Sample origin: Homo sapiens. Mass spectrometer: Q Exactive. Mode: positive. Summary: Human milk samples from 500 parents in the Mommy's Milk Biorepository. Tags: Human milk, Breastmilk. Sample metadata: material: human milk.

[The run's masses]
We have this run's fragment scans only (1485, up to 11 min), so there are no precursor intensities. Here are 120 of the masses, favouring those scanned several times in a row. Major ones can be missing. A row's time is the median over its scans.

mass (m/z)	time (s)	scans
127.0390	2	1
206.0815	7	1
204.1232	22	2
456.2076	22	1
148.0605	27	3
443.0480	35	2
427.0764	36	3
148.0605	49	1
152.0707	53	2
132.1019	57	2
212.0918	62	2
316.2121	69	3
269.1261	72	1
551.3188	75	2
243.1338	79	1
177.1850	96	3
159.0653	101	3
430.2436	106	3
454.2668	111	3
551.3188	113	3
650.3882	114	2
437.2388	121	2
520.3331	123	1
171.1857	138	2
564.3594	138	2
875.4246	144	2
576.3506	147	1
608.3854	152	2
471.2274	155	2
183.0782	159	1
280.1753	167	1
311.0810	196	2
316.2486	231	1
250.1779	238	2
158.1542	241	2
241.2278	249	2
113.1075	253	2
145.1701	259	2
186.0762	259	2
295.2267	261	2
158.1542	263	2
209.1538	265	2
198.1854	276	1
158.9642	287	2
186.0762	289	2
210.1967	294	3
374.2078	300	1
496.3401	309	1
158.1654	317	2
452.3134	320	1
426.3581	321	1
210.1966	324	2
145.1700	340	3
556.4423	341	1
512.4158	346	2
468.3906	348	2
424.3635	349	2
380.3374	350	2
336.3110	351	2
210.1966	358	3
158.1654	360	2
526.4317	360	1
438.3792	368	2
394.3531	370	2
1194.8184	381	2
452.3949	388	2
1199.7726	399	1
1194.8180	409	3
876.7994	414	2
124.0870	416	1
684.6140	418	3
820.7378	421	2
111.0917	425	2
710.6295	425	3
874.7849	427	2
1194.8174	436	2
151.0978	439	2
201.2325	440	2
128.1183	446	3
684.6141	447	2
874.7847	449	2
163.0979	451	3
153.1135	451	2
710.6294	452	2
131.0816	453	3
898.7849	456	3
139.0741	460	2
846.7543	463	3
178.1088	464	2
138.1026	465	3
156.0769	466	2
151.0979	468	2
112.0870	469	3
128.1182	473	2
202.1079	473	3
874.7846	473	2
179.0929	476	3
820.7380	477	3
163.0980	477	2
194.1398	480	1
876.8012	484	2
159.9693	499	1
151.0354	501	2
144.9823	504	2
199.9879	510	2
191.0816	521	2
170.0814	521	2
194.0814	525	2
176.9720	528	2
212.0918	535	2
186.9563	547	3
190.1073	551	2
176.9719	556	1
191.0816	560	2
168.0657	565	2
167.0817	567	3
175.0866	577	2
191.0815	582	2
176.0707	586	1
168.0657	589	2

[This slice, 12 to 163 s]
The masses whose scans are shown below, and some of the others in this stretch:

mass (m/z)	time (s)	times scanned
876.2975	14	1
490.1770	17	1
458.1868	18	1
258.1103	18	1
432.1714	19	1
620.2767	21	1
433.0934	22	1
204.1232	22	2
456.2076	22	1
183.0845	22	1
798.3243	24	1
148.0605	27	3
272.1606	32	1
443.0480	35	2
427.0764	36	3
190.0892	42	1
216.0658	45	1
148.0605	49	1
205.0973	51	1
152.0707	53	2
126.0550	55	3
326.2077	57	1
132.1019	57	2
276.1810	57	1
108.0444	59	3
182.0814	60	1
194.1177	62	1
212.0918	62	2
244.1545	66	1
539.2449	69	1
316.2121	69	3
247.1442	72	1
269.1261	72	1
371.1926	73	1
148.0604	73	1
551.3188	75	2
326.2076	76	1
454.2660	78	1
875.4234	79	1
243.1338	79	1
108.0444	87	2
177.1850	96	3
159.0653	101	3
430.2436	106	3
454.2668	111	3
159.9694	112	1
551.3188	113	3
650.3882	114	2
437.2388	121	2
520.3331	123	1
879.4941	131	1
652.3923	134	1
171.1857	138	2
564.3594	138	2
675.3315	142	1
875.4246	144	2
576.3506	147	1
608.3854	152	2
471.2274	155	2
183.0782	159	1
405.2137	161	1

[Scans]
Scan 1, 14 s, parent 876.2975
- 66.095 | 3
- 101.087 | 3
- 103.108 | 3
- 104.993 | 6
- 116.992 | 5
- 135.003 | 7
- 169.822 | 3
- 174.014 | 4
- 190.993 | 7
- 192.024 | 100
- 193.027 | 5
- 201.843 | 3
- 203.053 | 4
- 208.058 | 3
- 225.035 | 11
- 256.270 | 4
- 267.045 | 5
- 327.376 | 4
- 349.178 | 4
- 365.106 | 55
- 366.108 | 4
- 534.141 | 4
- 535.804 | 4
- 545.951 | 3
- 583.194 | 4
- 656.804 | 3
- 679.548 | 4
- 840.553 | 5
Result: [M+Na]+ of C32H55NO25; a weak lead is CC(=O)NC1C(OC2C(O)C(CO)OC(OC3C(CO)OC(OC4OC(C)C(O)C(O)C4O)C(O)C3O)C2O)OC(CO)C(O)C1OC1OC(CO)C(O)C(O)C1O or something close to it. This ion alone may not settle the call. Estimated probability 0.52.
Peaks: 365.106: C12H22NaO11+

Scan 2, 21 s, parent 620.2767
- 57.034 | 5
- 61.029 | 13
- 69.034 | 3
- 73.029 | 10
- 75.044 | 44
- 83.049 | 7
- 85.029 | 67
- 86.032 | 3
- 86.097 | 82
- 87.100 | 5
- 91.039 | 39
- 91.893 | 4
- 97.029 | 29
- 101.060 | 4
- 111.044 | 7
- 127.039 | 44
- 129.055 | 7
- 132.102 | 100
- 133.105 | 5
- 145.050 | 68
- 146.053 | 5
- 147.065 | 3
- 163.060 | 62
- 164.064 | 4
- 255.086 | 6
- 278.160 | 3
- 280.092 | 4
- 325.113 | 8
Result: Small ions: 163.060 C6H11O5+, 145.050 C6H9O4+, 132.102 C6H14NO2+, 129.055 C6H9O3+, 127.039 C6H7O3+, 111.044 C6H7O2+, 97.029 C5H5O2+, 91.039 C3H7O3+, 86.097 C5H12N+, 85.029 C4H5O2+, 83.049 C5H7O+, 75.044 C3H7O2+, 73.029 C3H5O2+, 61.029 C2H5O2+. Formula: undetermined. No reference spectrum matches.

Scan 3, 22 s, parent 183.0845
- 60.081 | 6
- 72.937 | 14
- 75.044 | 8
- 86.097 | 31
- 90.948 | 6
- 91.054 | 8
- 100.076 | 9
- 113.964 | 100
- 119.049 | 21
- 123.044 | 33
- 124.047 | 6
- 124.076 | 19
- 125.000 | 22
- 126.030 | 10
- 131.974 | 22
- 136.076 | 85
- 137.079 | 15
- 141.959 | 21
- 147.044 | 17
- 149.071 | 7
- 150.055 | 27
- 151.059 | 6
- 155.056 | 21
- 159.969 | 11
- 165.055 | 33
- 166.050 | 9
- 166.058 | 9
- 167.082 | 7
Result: Best ion formula, uncertain: C9H12NO3+. The selected precursor is its M+1 isotope peak.

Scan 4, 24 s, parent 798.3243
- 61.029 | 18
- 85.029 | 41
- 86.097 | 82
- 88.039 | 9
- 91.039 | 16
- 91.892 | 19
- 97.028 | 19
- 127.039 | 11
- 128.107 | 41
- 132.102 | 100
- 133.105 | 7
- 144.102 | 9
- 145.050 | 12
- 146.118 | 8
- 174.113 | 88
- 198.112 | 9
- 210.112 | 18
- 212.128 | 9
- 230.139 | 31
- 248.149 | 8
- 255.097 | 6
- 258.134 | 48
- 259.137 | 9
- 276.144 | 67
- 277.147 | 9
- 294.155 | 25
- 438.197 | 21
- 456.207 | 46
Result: Small ions: 174.113 C8H16NO3+, 146.118 C7H16NO2+, 145.050 C6H9O4+, 144.102 C7H14NO2+, 132.102 C6H14NO2+, 128.107 C7H14NO+, 127.039 C6H7O3+, 97.028 C5H5O2+, 91.039 C3H7O3+, 88.039 C3H6NO2+, 86.097 C5H12N+, 85.029 C4H5O2+, 61.029 C2H5O2+. Formula: undetermined. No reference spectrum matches.

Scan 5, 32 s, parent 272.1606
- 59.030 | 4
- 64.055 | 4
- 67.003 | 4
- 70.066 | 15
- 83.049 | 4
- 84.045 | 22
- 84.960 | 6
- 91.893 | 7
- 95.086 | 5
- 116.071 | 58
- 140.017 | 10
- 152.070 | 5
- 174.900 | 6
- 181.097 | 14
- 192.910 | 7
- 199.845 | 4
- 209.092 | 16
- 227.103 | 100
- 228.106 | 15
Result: Best ion formula, uncertain: C12H22N3O4+. Estimated probability 0.59.
Peaks: 70.066: C4H8N+; 83.049: C5H7O+ loss of C7H15N3O3; 84.045: C4H6NO+ loss of C8H16N2O3; 95.086: C7H11+ loss of C5H11N3O4; 116.071: C5H10NO2+ loss of C7H12N2O2; 152.070: C8H10NO2+ loss of C4H12N2O2; 181.097: C9H13N2O2+ loss of C3H9NO2; 209.092: C10H13N2O3+; 227.103: C10H15N2O4+ loss of C2H7N

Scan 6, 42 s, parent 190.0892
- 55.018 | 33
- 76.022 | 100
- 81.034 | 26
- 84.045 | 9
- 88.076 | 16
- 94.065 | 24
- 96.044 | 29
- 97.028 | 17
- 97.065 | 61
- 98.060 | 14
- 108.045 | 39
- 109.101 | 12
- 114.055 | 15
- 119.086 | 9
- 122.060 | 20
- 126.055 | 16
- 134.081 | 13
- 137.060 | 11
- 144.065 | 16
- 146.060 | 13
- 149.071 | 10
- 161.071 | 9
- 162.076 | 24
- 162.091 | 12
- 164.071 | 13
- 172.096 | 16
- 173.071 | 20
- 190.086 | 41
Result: Small ions: 114.055 C5H8NO2+, 109.101 C8H13+, 98.060 C5H8NO+, 97.065 C6H9O+, 88.076 C4H10NO+, 84.045 C4H6NO+. Formula candidates: C8H16NO2S+ 0.29. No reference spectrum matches.

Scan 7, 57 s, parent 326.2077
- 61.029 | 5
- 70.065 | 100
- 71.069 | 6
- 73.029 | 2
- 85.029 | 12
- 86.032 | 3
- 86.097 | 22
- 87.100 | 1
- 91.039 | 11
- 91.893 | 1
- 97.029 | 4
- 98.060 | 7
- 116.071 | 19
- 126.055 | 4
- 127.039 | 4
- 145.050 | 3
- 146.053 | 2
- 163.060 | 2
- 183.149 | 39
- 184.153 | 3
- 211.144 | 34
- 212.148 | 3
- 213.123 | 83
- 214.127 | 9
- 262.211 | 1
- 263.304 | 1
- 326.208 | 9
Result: [M+H]+ of C16H27N3O4; a weak lead is Ile-Pro-Pro, CCC(C)C(N)C(=O)N1CCCC1C(=O)N1CCCC1C(=O)O or something close to it. Estimated probability 0.52.
Peaks: 61.029: C2H5O2+; 70.065: C4H8N+; 85.029: C4H5O2+; 86.097: C5H12N+; 91.039: C3H7O3+; 98.060: C5H8NO+; 116.071: C5H10NO2+; 183.149: C10H19N2O+ loss of C6H9NO3; 211.144: C11H19N2O2+ loss of C5H9NO2; 213.123: C10H17N2O3+ loss of C6H11NO; 326.208: C16H28N3O4+ (precursor)
Candidates for C16H27N3O4 [M+H]+, with the chance of each: Ile-Pro-Pro, CCC(C)C(N)C(=O)N1CCCC1C(=O)N1CCCC1C(=O)O 0.45; Leu-Pro-Pro, CC(C)CC(N)C(=O)N1CCCC1C(=O)N1CCCC1C(=O)O 0.13; other 0.42

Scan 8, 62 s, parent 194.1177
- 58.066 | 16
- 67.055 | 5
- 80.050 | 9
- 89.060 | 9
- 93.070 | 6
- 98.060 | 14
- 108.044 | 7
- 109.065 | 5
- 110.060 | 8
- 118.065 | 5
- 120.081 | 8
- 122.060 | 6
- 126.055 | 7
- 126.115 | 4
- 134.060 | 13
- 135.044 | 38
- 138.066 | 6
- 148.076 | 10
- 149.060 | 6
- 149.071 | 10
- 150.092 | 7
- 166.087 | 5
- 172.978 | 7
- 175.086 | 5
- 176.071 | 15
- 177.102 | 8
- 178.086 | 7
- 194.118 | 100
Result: The ion is C11H16NO2+. Estimated probability 0.99.
Peaks: 58.066: C3H8N+ loss of C8H8O2; 67.055: C5H7+ loss of C6H9NO2; 80.050: C5H6N+ loss of C6H10O2; 93.070: C7H9+ loss of C4H7NO2; 98.060: C5H8NO+ loss of C6H8O; 108.044: C6H6NO+ loss of C5H10O; 109.065: C7H9O+ loss of C4H7NO; 110.060: C6H8NO+ loss of C5H8O; 118.065: C8H8N+ loss of C3H8O2; 120.081: C8H10N+ loss of C3H6O2; 122.060: C7H8NO+ loss of C4H8O; 126.055: C6H8NO2+ loss of C5H8; 134.060: C8H8NO+ loss of C3H8O; 135.044: C8H7O2+ loss of C3H9N; 148.076: C9H10NO+ loss of C2H6O; 149.060: C9H9O2+ loss of C2H7N; 150.092: C9H12NO+ loss of C2H4O; 166.087: C9H12NO2+ loss of C2H4; 178.086: C10H12NO2+ loss of CH4; 194.118: C11H16NO2+ (precursor)
Candidates, with the chance of each: (3-carboxyphenyl)methyl-trimethylazanium, C[N+](C)(C)Cc1cccc(C(=O)O)c1 as [M]+ 0.21; (4-carboxyphenyl)methyl-trimethylazanium, C[N+](C)(C)Cc1ccc(C(=O)O)cc1 as [M]+ 0.15; 1,3-Benzodioxolylbutanamine, CCC(N)Cc1ccc2c(c1)OCO2 as [M+H]+ 0.08; C[N+](C)(C)Cc1ccc2c(c1)OCO2 as [M]+ (in silico) 0.03; other 0.53

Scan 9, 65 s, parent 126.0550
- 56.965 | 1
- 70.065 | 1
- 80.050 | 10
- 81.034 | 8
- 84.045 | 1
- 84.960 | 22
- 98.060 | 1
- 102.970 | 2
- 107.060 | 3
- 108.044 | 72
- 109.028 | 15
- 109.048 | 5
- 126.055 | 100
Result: C6H8NO2+; most likely C6H7NO2 as [M+H]+. No structure assigned. Estimated probability 0.96.
Peaks: 80.050: C5H6N+ loss of CH2O2; 81.034: C5H5O+ loss of CH3NO; 108.044: C6H6NO+ loss of H2O; 109.028: C6H5O2+ loss of NH3; 126.055: C6H8NO2+ (precursor)
Candidates for C6H7NO2 [M+H]+, with the chance of each: 4-aminobenzene-1,3-diol, Nc1ccc(O)cc1O 0.06; 4-Aminocatechol, Nc1ccc(O)c(O)c1 0.06; 3-aminobenzene-1,2-diol, Nc1cccc(O)c1O 0.06; 2-aminobenzene-1,3-diol, Nc1c(O)cccc1O 0.05; aminohydroquinone, Nc1cc(O)ccc1O 0.04; other 0.73

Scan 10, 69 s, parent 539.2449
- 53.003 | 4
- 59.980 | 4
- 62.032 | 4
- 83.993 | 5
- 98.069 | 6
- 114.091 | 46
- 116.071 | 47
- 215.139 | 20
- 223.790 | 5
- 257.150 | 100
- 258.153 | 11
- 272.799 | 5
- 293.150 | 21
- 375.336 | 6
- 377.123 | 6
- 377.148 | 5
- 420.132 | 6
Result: Mass differences fit C12H20O10 to 215.139. Small ions: 116.071 C5H10NO2+, 114.091 C6H12NO+. Formula: undetermined. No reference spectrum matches.

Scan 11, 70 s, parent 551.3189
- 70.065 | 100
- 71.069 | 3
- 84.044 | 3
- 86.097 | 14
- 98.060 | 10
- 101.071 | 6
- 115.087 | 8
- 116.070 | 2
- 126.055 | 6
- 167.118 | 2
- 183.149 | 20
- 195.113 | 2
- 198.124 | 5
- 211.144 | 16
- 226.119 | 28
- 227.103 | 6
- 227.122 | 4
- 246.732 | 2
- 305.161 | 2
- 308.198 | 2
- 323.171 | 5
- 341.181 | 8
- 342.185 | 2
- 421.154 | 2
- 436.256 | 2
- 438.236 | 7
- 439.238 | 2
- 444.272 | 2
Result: C26H43N6O7+; most likely C26H42N6O7 as [M+H]+. No structure assigned. Estimated probability 0.99.
Peaks: 70.065: C4H8N+; 86.097: C5H12N+; 98.060: C5H8NO+; 101.071: C4H9N2O+; 115.087: C5H11N2O+; 126.055: C6H8NO2+; 183.149: C10H19N2O+; 198.124: C9H16N3O2+; 211.144: C11H19N2O2+; 226.119: C10H16N3O3+; 323.171: C15H23N4O4+; 341.181: C15H25N4O5+

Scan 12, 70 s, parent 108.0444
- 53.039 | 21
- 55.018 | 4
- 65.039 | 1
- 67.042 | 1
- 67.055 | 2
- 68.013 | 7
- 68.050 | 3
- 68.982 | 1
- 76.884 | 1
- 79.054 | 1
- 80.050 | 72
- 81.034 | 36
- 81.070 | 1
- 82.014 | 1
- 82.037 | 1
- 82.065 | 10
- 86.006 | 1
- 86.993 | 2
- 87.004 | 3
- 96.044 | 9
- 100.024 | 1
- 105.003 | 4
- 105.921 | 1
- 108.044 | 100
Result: The ion is C6H6NO+. Estimated probability 0.99.
Peaks: 53.039: C4H5+ loss of C2HNO; 55.018: C3H3O+ loss of C3H3N; 68.013: C3H2NO+ loss of C3H4; 80.050: C5H6N+ loss of CO; 81.034: C5H5O+ loss of HCN; 108.044: C6H6NO+ (precursor)
Candidates, with the chance of each: 3-amino-4-hydroxycyclohexa-2,5-dien-1-one, NC1=CC(=O)C=CC1O as [M+H-H2O]+ 0.09; Pyridine-3-carbaldehyde, O=Cc1cccnc1 as [M+H]+ 0.05; other 0.86

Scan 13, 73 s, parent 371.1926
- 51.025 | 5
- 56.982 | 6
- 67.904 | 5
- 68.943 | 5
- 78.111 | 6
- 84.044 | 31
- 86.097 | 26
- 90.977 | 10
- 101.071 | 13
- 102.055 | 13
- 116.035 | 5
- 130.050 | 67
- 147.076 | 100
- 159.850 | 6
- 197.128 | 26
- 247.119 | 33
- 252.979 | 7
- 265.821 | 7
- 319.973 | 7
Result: C16H27N4O6+; most likely C16H26N4O6 as [M+H]+. No structure assigned. Estimated probability 0.77.
Peaks: 84.044: C4H6NO+; 86.097: C5H12N+; 101.071: C4H9N2O+; 102.055: C4H8NO2+; 116.035: C4H6NO3+; 130.050: C5H8NO3+; 147.076: C5H11N2O3+; 197.128: C10H17N2O2+ loss of C6H10N2O4
Candidates for C16H26N4O6 [M+H]+, with the chance of each: CC(C)CC(NC(=O)C1CCC(=O)N1)C(=O)NC(CCC(N)=O)C(=O)O (in silico) 0.07; CCC(C)C(NC(=O)C1CCC(=O)N1)C(=O)NC(CCC(N)=O)C(=O)O (in silico) 0.05; other 0.88

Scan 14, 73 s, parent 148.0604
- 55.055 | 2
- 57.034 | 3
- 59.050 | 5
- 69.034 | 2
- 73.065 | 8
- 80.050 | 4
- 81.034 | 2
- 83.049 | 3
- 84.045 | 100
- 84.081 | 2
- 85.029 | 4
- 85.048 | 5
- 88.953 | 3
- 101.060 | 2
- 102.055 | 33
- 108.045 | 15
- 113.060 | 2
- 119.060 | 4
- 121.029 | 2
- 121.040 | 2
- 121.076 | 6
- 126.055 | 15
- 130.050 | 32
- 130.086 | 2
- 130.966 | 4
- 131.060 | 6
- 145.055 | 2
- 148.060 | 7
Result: glutamic acid, NC(CCC(=O)O)C(=O)O; C5H9NO4, [M+H]+. No standard was run. Estimated probability 0.90.
Peaks: 59.050: C3H7O+ loss of C2H3NO3; 73.065: C4H9O+ loss of CHNO3; 84.045: C4H6NO+ loss of CH2O2 + H2O; 85.029: C4H5O2+ loss of CH5NO2; 102.055: C4H8NO2+ loss of CH2O2; 130.050: C5H8NO3+ loss of H2O; 148.060: C5H10NO4+ (precursor)
Candidates for C5H9NO4 [M+H]+, with the chance of each: glutamic acid, NC(CCC(=O)O)C(=O)O 0.90; other 0.10

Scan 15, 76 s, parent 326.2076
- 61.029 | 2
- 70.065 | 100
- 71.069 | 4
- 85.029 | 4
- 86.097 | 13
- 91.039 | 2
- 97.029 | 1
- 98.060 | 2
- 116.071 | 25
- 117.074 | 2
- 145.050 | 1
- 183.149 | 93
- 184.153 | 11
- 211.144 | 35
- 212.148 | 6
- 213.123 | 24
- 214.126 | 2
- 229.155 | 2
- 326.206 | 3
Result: C16H28N3O4+; most likely C16H27N3O4 as [M+H]+. No structure assigned. Estimated probability 0.98. Class: Carboxylic acids and derivatives.
Peaks: 70.065: C4H8N+; 86.097: C5H12N+; 116.071: C5H10NO2+; 183.149: C10H19N2O+ loss of C6H9NO3; 211.144: C11H19N2O2+ loss of C5H9NO2; 213.123: C10H17N2O3+ loss of C6H11NO; 326.206: C16H28N3O4+ (precursor)
Candidates for C16H27N3O4 [M+H]+, with the chance of each: Pro-Leu-Pro, CC(C)CC(NC(=O)C1CCCN1)C(=O)N1CCCC1C(=O)O 0.21; Pro-Ile-Pro, CCC(C)C(NC(=O)C1CCCN1)C(=O)N1CCCC1C(=O)O 0.18; other 0.61

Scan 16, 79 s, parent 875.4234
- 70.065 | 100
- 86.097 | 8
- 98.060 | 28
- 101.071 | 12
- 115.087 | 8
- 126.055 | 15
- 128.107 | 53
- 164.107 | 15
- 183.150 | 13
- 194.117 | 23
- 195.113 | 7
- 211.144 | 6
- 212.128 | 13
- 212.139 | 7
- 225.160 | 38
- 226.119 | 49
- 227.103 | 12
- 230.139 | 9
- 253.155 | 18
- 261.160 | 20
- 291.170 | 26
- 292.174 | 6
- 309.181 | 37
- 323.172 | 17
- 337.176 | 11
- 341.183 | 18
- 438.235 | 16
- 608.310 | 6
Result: Small ions: 164.107 C10H14NO+, 128.107 C7H14NO+, 126.055 C6H8NO2+, 115.087 C5H11N2O+, 101.071 C4H9N2O+, 98.060 C5H8NO+, 86.097 C5H12N+, 70.065 C4H8N+. Formula: undetermined. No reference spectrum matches.

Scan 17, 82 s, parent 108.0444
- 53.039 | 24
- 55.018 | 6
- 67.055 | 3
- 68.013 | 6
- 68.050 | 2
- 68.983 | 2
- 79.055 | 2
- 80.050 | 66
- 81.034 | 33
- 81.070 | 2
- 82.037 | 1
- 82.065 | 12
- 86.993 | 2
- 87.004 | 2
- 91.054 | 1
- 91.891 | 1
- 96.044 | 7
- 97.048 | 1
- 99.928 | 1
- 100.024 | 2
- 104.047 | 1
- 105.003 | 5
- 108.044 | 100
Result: The ion is C6H6NO+. Estimated probability 0.99.
Peaks: 53.039: C4H5+ loss of C2HNO; 55.018: C3H3O+ loss of C3H3N; 68.013: C3H2NO+ loss of C3H4; 80.050: C5H6N+ loss of CO; 81.034: C5H5O+ loss of HCN; 108.044: C6H6NO+ (precursor)
Candidates, with the chance of each: 3-amino-4-hydroxycyclohexa-2,5-dien-1-one, NC1=CC(=O)C=CC1O as [M+H-H2O]+ 0.09; Pyridine-3-carbaldehyde, O=Cc1cccnc1 as [M+H]+ 0.05; other 0.86

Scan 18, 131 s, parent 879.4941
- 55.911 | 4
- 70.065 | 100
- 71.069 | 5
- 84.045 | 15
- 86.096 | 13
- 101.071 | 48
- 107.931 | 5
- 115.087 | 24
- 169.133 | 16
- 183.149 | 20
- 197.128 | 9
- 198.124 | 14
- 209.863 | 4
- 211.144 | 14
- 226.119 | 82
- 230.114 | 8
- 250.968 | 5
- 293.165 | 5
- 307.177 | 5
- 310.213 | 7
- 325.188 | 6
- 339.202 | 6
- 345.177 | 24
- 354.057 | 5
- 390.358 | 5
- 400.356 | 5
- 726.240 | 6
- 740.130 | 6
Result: Small ions: 169.133 C9H17N2O+, 115.087 C5H11N2O+, 101.071 C4H9N2O+, 86.096 C5H12N+, 84.045 C4H6NO+, 70.065 C4H8N+. Formula: undetermined. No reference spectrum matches.

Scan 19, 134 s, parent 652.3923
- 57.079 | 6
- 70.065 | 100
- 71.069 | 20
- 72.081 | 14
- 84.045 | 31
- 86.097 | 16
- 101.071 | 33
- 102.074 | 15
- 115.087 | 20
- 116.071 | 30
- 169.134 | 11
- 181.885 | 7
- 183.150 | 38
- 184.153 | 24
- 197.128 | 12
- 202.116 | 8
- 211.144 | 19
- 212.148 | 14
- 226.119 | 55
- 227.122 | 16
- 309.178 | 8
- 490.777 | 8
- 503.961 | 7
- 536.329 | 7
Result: Small ions: 169.134 C9H17N2O+, 116.071 C5H10NO2+, 115.087 C5H11N2O+, 101.071 C4H9N2O+, 86.097 C5H12N+, 84.045 C4H6NO+, 72.081 C4H10N+, 70.065 C4H8N+. Formula candidates: C32H54N5O9+ 0.11. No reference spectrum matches.

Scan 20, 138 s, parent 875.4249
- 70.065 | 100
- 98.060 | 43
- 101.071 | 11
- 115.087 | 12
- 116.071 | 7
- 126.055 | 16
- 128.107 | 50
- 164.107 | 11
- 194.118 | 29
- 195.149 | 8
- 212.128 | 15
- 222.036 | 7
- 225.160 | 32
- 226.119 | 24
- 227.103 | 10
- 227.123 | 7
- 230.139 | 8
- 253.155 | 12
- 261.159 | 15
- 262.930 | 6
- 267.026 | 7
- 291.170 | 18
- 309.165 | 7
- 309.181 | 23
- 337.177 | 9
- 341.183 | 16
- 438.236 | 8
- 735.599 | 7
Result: Small ions: 164.107 C10H14NO+, 128.107 C7H14NO+, 126.055 C6H8NO2+, 116.071 C5H10NO2+, 115.087 C5H11N2O+, 101.071 C4H9N2O+, 98.060 C5H8NO+, 70.065 C4H8N+. Formula: undetermined. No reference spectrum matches.

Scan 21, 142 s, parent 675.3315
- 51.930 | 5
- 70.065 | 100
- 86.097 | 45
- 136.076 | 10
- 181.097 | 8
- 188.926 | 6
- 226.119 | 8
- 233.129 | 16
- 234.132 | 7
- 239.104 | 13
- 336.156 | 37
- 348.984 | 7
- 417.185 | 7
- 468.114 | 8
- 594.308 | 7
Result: Small ions: 136.076 C8H10NO+, 86.097 C5H12N+, 70.065 C4H8N+. Formula: undetermined. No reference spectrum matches.

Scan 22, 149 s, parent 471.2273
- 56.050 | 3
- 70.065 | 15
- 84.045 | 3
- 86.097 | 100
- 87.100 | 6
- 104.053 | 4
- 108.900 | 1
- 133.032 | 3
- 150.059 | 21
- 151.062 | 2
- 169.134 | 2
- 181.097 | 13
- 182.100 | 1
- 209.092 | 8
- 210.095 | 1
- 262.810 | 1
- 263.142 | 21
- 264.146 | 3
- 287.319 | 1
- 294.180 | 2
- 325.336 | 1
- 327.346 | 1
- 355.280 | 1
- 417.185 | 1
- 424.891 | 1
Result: Small ions: 86.097 C5H12N+, 70.065 C4H8N+. Formula candidates: C21H35N4O6S+ 0.19. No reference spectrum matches.

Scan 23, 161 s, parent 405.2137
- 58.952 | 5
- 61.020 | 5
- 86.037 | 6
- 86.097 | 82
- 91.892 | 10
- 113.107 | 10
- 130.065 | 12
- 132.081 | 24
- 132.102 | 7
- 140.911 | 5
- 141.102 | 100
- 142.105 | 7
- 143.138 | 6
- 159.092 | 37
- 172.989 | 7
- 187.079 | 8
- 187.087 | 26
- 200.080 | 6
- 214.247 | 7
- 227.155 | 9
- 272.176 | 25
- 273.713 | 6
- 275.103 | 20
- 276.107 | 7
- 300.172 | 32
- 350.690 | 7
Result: C20H29N4O5+; most likely C20H28N4O5 as [M+H]+. No structure assigned. Estimated probability 0.97.
Peaks: 86.097: C5H12N+; 113.107: C6H13N2+; 130.065: C9H8N+; 132.081: C9H10N+; 132.102: C6H14NO2+; 141.102: C7H13N2O+; 159.092: C10H11N2+; 187.087: C11H11N2O+; 227.155: C15H19N2+ loss of C5H10N2O5; 272.176: C16H22N3O+ loss of C4H7NO4; 275.103: C14H15N2O4+ loss of C6H14N2O
Candidates for C20H28N4O5 [M+H]+, with the chance of each: CC(C)CC(N)C(=O)NC(Cc1c[nH]c2ccccc12)C(=O)NC(CO)C(=O)O 0.08; CCC(C)C(N)C(=O)NC(Cc1c[nH]c2ccccc12)C(=O)NC(CO)C(=O)O 0.04; other 0.88

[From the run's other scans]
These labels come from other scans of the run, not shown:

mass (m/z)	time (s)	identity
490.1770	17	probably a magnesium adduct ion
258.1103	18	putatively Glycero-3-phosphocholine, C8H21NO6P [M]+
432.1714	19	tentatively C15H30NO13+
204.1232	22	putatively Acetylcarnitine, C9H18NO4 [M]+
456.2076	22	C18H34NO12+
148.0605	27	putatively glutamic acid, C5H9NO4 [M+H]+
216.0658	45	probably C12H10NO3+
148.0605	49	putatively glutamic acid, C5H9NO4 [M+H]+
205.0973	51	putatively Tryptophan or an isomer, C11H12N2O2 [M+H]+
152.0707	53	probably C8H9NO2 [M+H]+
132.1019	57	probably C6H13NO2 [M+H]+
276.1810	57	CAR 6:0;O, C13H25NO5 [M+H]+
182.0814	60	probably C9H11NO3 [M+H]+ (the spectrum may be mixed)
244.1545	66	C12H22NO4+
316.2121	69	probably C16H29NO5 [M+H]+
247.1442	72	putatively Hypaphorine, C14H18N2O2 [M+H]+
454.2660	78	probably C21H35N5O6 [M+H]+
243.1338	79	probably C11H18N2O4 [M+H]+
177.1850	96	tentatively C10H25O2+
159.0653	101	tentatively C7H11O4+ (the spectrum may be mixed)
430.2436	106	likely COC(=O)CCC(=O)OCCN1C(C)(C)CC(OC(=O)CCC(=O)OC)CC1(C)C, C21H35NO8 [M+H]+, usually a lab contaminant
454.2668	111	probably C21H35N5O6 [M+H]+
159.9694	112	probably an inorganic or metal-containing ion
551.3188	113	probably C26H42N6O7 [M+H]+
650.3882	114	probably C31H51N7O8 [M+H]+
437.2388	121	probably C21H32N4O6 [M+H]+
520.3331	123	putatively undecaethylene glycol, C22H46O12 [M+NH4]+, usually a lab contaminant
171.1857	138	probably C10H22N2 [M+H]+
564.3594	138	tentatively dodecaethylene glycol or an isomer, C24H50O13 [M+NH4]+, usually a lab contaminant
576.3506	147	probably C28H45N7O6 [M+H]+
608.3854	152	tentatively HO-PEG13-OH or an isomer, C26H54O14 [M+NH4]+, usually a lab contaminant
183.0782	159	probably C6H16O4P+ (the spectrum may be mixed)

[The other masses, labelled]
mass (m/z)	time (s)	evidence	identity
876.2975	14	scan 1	tentatively CC(=O)NC1C(OC2C(O)C(CO)OC(OC3C(CO)OC(OC4OC(C)C(O)C(O)C4O)C(O)C3O)C2O)OC(CO)C(O)C1OC1OC(CO)C(O)C(O)C1O or an isomer, C32H55NO25 [M+Na]+
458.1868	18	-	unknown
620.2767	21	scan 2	unknown
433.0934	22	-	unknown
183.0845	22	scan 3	perhaps an isotope peak of C9H12NO3+
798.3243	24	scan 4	unknown
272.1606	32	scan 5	tentatively C12H22N3O4+
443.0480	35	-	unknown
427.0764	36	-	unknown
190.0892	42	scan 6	unknown
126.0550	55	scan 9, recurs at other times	probably C6H7NO2 [M+H]+ (perhaps background, or a peak's tail)
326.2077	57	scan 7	tentatively Ile-Pro-Pro or an isomer, C16H27N3O4 [M+H]+
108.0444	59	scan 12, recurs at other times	C6H6NO+ (perhaps background, or a peak's tail)
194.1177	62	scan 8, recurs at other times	C11H16NO2+ (perhaps background, or a peak's tail)
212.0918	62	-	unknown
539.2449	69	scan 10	unknown
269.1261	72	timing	probably [M+Na]+ of the molecule that gives 247.1442 (putatively Hypaphorine)
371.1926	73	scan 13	probably C16H26N4O6 [M+H]+
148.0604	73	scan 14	glutamic acid, C5H9NO4 [M+H]+
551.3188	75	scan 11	probably C26H42N6O7 [M+H]+
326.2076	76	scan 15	probably C16H27N3O4 [M+H]+
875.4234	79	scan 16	unknown
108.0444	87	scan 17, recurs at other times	C6H6NO+ (perhaps background, or a peak's tail)
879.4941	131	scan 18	unknown
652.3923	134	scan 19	unknown
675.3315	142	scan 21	unknown
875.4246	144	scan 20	unknown
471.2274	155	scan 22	unknown
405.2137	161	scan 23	probably C20H28N4O5 [M+H]+

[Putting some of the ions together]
- At 72 s, 2 masses probably come from one molecule, putatively Hypaphorine (C14H18N2O2): 247.1442 [M+H]+ and 269.1261 [M+Na]+.